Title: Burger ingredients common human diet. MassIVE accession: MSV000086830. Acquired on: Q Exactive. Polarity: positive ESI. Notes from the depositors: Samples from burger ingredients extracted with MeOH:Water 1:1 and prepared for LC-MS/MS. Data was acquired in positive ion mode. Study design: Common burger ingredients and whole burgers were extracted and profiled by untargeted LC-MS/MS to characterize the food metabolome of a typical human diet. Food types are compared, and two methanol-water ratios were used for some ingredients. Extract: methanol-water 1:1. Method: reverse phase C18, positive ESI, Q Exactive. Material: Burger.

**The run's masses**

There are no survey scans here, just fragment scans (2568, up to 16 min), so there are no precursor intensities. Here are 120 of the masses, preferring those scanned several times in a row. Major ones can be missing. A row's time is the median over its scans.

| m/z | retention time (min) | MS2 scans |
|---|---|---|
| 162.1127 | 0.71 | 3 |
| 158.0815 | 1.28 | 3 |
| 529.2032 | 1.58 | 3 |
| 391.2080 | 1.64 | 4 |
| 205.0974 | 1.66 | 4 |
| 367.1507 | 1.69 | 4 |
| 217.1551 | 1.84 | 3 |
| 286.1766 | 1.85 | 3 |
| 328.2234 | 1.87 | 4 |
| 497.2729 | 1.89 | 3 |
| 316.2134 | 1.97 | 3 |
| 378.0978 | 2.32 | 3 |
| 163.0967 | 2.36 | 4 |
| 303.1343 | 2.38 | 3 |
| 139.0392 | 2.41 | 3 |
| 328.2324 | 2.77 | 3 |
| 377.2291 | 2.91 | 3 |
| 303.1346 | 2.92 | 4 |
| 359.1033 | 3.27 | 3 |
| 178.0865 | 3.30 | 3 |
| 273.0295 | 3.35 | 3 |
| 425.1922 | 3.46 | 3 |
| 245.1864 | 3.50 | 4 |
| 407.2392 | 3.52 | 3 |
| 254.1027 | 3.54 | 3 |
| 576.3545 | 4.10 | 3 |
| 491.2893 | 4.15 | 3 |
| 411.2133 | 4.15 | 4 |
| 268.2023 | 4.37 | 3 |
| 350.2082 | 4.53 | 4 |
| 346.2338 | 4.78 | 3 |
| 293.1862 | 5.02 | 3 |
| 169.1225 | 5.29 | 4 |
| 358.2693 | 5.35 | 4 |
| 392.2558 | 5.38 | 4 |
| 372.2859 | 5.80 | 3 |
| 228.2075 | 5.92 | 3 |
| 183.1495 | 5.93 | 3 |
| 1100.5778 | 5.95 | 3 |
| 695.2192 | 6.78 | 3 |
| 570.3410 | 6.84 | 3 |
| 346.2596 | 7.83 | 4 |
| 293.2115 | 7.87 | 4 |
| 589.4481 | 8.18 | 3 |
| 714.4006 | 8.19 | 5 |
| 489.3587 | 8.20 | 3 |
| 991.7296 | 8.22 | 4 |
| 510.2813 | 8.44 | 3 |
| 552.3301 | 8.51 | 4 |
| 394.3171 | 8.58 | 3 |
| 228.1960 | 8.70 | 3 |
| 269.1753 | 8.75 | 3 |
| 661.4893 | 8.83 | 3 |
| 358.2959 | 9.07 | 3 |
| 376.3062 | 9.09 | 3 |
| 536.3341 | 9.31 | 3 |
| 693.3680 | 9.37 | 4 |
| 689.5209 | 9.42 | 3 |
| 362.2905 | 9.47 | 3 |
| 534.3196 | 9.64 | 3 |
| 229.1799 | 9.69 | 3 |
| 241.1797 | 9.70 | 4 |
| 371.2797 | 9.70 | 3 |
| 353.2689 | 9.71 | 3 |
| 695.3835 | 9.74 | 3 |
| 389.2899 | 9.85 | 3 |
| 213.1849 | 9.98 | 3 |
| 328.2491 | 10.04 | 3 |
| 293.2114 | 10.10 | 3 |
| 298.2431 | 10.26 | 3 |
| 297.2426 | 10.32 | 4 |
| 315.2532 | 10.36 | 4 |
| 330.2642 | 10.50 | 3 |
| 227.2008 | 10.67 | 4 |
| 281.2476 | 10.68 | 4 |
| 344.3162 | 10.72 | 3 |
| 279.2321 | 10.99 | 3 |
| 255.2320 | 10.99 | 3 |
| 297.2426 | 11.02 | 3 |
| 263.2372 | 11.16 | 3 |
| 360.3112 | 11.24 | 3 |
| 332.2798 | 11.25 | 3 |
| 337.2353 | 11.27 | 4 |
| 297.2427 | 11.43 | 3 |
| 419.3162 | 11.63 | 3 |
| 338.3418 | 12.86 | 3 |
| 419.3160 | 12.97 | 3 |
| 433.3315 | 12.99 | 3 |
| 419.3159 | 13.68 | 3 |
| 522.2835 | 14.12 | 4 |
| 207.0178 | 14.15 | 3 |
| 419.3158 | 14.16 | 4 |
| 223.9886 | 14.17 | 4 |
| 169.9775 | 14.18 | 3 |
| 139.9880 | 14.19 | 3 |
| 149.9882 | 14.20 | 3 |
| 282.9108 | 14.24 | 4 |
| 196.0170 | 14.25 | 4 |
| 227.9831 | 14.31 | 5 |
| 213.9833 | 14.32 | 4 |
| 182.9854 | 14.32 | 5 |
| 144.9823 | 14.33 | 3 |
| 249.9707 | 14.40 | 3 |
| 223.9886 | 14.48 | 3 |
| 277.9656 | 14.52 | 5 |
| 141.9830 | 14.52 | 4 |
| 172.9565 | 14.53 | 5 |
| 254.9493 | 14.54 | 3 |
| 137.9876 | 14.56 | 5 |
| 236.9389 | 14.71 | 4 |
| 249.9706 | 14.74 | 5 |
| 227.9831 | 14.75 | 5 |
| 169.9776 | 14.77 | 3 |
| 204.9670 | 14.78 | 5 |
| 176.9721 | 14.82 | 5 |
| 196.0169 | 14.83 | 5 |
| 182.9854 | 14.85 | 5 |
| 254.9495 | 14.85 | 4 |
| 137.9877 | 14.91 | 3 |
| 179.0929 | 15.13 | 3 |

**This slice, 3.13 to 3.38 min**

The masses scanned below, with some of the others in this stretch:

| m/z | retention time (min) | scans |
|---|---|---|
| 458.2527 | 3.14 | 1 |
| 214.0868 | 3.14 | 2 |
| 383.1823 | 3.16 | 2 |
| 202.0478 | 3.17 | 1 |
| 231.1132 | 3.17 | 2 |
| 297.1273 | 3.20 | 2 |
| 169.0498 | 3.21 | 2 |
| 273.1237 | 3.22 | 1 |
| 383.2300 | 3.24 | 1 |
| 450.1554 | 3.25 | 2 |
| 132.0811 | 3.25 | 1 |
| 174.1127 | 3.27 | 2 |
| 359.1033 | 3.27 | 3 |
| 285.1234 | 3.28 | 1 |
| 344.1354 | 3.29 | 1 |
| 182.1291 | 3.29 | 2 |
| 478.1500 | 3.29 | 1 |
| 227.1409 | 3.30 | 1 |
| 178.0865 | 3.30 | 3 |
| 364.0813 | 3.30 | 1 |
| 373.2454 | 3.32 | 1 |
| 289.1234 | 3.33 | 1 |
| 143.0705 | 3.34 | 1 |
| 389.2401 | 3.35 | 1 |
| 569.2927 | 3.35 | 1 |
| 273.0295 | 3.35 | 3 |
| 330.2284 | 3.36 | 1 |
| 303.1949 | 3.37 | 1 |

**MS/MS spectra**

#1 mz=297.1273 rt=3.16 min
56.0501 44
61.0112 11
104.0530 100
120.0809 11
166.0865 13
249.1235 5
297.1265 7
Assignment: Level 2: H-Met-Phe-OH | C14H20N2O3S | [M+H]+ | CSCCC(N)C(=O)NC(Cc1ccccc1)C(=O)O. Class: Carboxylic acids and derivatives.
Peak assignments:
  56.0501 C3H6N+
  61.0112 C2H5S+
  104.0530 C4H10NS+ (*C(N)CCSC)
  120.0809 C8H10N+ phenylalanine immonium
  166.0865 C9H12NO2+ (*NC(Cc1ccccc1)C(=O)O)
  249.1235 C13H17N2O3+ (loss of CH4S)
  297.1265 precursor

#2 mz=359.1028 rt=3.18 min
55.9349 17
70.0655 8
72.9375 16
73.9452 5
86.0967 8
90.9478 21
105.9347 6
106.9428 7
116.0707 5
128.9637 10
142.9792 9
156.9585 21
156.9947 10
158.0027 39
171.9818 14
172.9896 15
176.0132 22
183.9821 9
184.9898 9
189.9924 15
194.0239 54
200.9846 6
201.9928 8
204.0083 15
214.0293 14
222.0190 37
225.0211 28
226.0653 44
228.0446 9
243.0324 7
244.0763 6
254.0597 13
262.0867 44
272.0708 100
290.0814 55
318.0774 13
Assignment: Likely iron adduct ion: FeC14H25NO6+.

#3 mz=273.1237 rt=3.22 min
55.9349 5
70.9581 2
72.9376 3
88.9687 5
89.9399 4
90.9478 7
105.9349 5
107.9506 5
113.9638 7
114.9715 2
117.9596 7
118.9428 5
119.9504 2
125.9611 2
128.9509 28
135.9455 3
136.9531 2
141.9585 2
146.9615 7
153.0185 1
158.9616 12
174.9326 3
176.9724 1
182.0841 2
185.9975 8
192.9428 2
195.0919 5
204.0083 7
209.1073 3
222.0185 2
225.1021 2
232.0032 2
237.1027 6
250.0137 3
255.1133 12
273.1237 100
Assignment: Losses from the precursor: H2O to 255.1133, 2 H2O to 237.1027, CH2O2 + H2O to 209.1073.

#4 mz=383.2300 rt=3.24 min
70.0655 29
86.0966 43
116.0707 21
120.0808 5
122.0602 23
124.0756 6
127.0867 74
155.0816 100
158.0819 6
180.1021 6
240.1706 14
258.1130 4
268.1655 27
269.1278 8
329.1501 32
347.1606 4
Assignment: Ion C18H31N4O5+, likely [M+H]+ of C18H30N4O5; structure open. Class: Polypeptides.
Ranked candidates for C18H30N4O5 [M+H]+:
  CCC(C)C(NC(=O)C1CCCN1C(=O)CN)C(=O)N1CCCC1C(=O)O (21%)
  CC(C)CC(NC(=O)C1CCCN1C(=O)CN)C(=O)N1CCCC1C(=O)O (in silico) (8%)
  other (71%)
Peak assignments:
  70.0655 C4H8N+
  86.0966 C5H12N+
  116.0707 C5H10NO2+
  120.0808 C8H10N+
  122.0602 C7H8NO+
  124.0756 C7H10NO+
  127.0867 C6H11N2O+
  155.0816 C7H11N2O2+
  158.0819 C7H12NO3+
  180.1021 C10H14NO2+
  240.1706 C12H22N3O2+
  258.1130 C15H16NO3+
  268.1655 C13H22N3O3+
  269.1278 C16H17N2O2+

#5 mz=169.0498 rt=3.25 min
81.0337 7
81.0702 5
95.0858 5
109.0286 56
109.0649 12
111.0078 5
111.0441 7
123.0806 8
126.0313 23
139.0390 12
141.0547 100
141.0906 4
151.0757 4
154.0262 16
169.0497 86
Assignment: Composition C8H9O4+; not identified further.
Peak assignments:
  81.0337 C5H5O+ (loss of C3H4O3)
  81.0702 C6H9+ (loss of C2O4)
  109.0286 C6H5O2+ (loss of C2H4O2)
  111.0078 C5H3O3+ (loss of C3H6O)
  111.0441 C6H7O2+ (loss of C2H2O2)
  126.0313 C6H6O3+•
  139.0390 C7H7O3+ (loss of CH2O)
  141.0547 C7H9O3+ (loss of CO)
  154.0262 C7H6O4+•
  169.0497 precursor

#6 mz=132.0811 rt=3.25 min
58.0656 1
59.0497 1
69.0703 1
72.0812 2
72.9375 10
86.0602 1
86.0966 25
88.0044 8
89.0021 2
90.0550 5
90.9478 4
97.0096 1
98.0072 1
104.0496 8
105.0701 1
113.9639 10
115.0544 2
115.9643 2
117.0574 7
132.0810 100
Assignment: Composition C9H10N+; not identified further. Possibly formed in the source.

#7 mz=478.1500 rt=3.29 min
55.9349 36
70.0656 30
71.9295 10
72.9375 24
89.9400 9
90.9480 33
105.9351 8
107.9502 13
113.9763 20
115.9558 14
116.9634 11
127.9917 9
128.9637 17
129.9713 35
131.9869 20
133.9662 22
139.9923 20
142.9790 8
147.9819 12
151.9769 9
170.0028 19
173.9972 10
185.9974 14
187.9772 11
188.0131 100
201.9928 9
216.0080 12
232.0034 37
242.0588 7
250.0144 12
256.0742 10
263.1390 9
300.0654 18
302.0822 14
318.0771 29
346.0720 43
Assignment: Formula candidates: C18H28N3O10S+ 0.11. By mass alone: 70.0656 C4H8N+.

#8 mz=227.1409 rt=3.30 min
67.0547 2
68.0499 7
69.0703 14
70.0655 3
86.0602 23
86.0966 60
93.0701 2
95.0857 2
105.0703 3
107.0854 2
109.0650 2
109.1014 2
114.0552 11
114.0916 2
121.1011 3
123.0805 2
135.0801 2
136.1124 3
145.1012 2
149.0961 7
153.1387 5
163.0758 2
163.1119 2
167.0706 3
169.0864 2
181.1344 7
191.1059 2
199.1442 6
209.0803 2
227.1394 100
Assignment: Losses from the precursor: CH2O2 to 181.1344. By mass alone: 153.1387 C9H17N2+, 149.0961 C10H13O+, 136.1124 C9H14N+, 114.0552 C5H8NO2+, 86.0966 C5H12N+, 86.0602 C4H8NO+, 69.0703 C5H9+, 68.0499 C4H6N+.

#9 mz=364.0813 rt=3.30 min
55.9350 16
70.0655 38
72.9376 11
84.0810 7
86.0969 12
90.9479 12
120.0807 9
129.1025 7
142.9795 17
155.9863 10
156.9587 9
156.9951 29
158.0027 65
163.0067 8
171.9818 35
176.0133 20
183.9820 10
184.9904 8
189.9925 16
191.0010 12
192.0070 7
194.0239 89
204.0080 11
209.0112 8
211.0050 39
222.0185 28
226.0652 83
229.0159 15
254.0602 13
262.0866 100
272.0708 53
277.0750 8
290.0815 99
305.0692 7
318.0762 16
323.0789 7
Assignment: Tentative composition C20H14NO6+.
Peak assignments:
  262.0866 C17H12NO2+
  272.0708 C18H10NO2+ (loss of C2H4O4)
  290.0815 C18H12NO3+ (loss of C2H2O3)
  318.0762 C19H12NO4+ (loss of CH2O2)

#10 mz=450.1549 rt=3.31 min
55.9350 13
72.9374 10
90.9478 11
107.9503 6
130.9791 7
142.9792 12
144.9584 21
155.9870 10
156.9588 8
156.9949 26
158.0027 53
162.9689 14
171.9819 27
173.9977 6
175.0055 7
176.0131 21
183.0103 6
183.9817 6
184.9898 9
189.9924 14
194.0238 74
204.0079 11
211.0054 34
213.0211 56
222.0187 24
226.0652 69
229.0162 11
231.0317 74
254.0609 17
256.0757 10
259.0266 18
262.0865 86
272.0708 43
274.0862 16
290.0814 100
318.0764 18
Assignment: Formula candidates: C17H28N3O9S+ 0.10.

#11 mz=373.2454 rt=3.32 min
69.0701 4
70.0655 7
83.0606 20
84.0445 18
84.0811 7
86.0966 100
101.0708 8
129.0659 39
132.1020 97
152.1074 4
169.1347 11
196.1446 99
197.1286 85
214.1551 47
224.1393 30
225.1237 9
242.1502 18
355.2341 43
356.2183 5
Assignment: Ion C17H33N4O5+, likely [M+H]+ of C17H32N4O5; structure open. Class: Carboxylic acids and derivatives.
Ranked candidates for C17H32N4O5 [M+H]+:
  Gln-Ile-Leu, CCC(C)C(NC(=O)C(N)CCC(N)=O)C(=O)NC(CC(C)C)C(=O)O (13%)
  Gln-Leu-Leu, CC(C)CC(NC(=O)C(CC(C)C)NC(=O)C(N)CCC(N)=O)C(=O)O (12%)
  Gln-Leu-Ile, CCC(C)C(NC(=O)C(CC(C)C)NC(=O)C(N)CCC(N)=O)C(=O)O (8%)
  Gln-Ile-Ile, CCC(C)C(NC(=O)C(NC(=O)C(N)CCC(N)=O)C(C)CC)C(=O)O (6%)
  other (61%)
Peak assignments:
  70.0655 C4H8N+
  83.0606 C4H7N2+
  84.0445 C4H6NO+
  84.0811 C5H10N+
  86.0966 C5H12N+
  101.0708 C4H9N2O+
  129.0659 C5H9N2O2+
  132.1020 C6H14NO2+
  152.1074 C9H14NO+
  169.1347 C9H17N2O+
  196.1446 C10H18N3O+
  197.1286 C10H17N2O2+
  214.1551 C10H20N3O2+
  224.1393 C11H18N3O2+
  225.1237 C11H17N2O3+
  242.1502 C11H20N3O3+
  355.2341 C17H31N4O4+ (loss of H2O)
  356.2183 C17H30N3O5+ (loss of NH3)

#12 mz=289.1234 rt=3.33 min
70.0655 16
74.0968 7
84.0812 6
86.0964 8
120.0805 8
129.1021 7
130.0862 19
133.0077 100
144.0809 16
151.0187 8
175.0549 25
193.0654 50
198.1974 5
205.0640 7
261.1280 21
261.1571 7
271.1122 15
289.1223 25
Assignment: Losses from the precursor: H2O to 271.1122, CO to 261.1280. By mass alone: 144.0809 C10H10N+, 130.0862 C6H12NO2+, 129.1021 C6H13N2O+, 120.0805 C8H10N+, 86.0964 C5H12N+, 84.0812 C5H10N+, 74.0968 C4H12N+, 70.0655 C4H8N+.

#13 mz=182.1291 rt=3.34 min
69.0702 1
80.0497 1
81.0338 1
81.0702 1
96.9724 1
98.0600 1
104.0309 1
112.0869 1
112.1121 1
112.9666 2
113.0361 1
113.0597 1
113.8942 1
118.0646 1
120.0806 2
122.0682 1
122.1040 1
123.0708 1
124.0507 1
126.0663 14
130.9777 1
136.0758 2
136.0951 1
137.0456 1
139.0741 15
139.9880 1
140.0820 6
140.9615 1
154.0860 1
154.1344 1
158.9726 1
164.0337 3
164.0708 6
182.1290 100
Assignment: Ion C9H16N3O+, likely [M+H]+ of C9H15N3O; structure open.
Peak assignments:
  69.0702 C5H9+
  80.0497 C5H6N+
  81.0338 C5H5O+
  81.0702 C6H9+
  98.0600 C5H8NO+ (loss of C4H8N2)
  112.0869 C5H10N3+ (loss of C4H6O)
  112.1121 C7H14N+ (loss of C2H2N2O)
  118.0646 C8H8N+
  120.0806 C8H10N+ (loss of CH6N2O)
  124.0507 C5H6N3O+ (loss of C4H10)
  126.0663 C5H8N3O+ (loss of C4H8)
  136.0758 C8H10NO+ (loss of CH6N2)
  139.0741 C6H9N3O+•
  140.0820 C6H10N3O+ (loss of C3H6)
  154.1344 C8H16N3+ (loss of CO)
  182.1290 precursor

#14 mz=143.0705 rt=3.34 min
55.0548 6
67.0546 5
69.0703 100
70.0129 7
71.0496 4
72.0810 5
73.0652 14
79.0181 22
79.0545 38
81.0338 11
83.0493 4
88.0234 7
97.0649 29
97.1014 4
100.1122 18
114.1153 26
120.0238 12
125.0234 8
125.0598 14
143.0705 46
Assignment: Composition C7H11O3+; not identified further.
Peak assignments:
  55.0548 C4H7+ (loss of C3H4O3)
  67.0546 C5H7+ (loss of C2H4O3)
  69.0703 C5H9+ (loss of C2H2O3)
  71.0496 C4H7O+ (loss of C3H4O2)
  73.0652 C4H9O+ (loss of C3H2O2)
  79.0181 C5H3O+
  79.0545 C6H7+ (loss of CH2O2 + H2O)
  81.0338 C5H5O+ (loss of C2H6O2)
  83.0493 C5H7O+ (loss of C2H4O2)
  97.0649 C6H9O+ (loss of CH2O2)
  125.0598 C7H9O2+ (loss of H2O)
  143.0705 precursor

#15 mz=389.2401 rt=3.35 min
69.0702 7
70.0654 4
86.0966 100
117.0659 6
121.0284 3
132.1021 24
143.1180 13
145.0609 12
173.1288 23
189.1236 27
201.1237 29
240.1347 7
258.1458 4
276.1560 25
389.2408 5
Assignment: Ion C17H33N4O6+, likely [M+H]+ of C17H32N4O6; structure open. Class: Polypeptides.
Peak assignments:
  69.0702 C5H9+
  70.0654 C4H8N+
  86.0966 C5H12N+
  117.0659 C4H9N2O2+
  132.1021 C6H14NO2+
  143.1180 C7H15N2O+
  145.0609 C5H9N2O3+
  173.1288 C8H17N2O2+
  189.1236 C8H17N2O3+
  201.1237 C9H17N2O3+
  240.1347 C11H18N3O3+
  276.1560 C11H22N3O5+
  389.2408 precursor

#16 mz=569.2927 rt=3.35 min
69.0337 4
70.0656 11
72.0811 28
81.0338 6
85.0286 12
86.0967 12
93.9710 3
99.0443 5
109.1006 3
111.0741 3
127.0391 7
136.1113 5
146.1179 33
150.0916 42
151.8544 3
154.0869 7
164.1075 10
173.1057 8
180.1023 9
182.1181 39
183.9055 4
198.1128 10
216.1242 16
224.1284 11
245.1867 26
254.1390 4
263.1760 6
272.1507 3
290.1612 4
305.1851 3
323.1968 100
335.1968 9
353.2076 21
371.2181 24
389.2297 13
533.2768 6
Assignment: Losses from the precursor: C6H12O6 to 389.2297, C12H20O10 to 245.1867. By mass alone: 164.1075 C10H14NO+, 154.0869 C8H12NO2+, 150.0916 C9H12NO+, 146.1179 C7H16NO2+, 127.0391 C6H7O3+, 86.0967 C5H12N+, 85.0286 C4H5O2+, 81.0338 C5H5O+, 72.0811 C4H10N+, 70.0656 C4H8N+.

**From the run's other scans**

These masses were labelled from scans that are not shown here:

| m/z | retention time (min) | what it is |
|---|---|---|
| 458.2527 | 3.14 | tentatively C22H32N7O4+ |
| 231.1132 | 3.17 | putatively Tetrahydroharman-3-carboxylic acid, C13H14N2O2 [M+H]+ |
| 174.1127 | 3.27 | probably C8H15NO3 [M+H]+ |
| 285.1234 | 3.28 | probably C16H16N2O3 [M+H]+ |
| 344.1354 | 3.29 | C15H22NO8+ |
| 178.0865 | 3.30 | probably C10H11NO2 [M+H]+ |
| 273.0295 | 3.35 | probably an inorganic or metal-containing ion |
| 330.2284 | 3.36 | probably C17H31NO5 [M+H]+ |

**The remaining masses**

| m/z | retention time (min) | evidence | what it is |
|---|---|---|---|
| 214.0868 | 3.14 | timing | probably [M+H-NH3]+ of the molecule that gives 231.1132 (putatively Tetrahydroharman-3-carboxylic acid) |
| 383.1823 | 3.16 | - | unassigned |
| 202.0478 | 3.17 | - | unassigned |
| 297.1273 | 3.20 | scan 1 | putatively H-Met-Phe-OH, C14H20N2O3S [M+H]+ |
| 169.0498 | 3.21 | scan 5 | C8H9O4+ |
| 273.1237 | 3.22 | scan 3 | unassigned |
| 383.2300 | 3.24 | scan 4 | probably C18H30N4O5 [M+H]+ |
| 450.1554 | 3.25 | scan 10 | unassigned |
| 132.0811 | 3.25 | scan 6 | probably C9H10N+ |
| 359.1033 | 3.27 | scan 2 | probably an iron adduct ion |
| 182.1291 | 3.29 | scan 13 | probably C9H15N3O [M+H]+ |
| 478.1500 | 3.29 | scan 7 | unassigned |
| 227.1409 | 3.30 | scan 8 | unassigned |
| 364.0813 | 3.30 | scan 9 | tentatively C20H14NO6+ |
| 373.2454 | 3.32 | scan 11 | probably C17H32N4O5 [M+H]+ |
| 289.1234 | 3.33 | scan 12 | unassigned |
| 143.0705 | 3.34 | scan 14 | C7H11O3+ |
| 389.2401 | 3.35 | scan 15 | probably C17H32N4O6 [M+H]+ |
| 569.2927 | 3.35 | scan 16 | unassigned |
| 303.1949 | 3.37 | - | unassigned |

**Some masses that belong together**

- At 3.17 min, 2 masses probably come from one molecule, putatively Tetrahydroharman-3-carboxylic acid (C13H14N2O2): 231.1132 [M+H]+ and 214.0868 [M+H-NH3]+.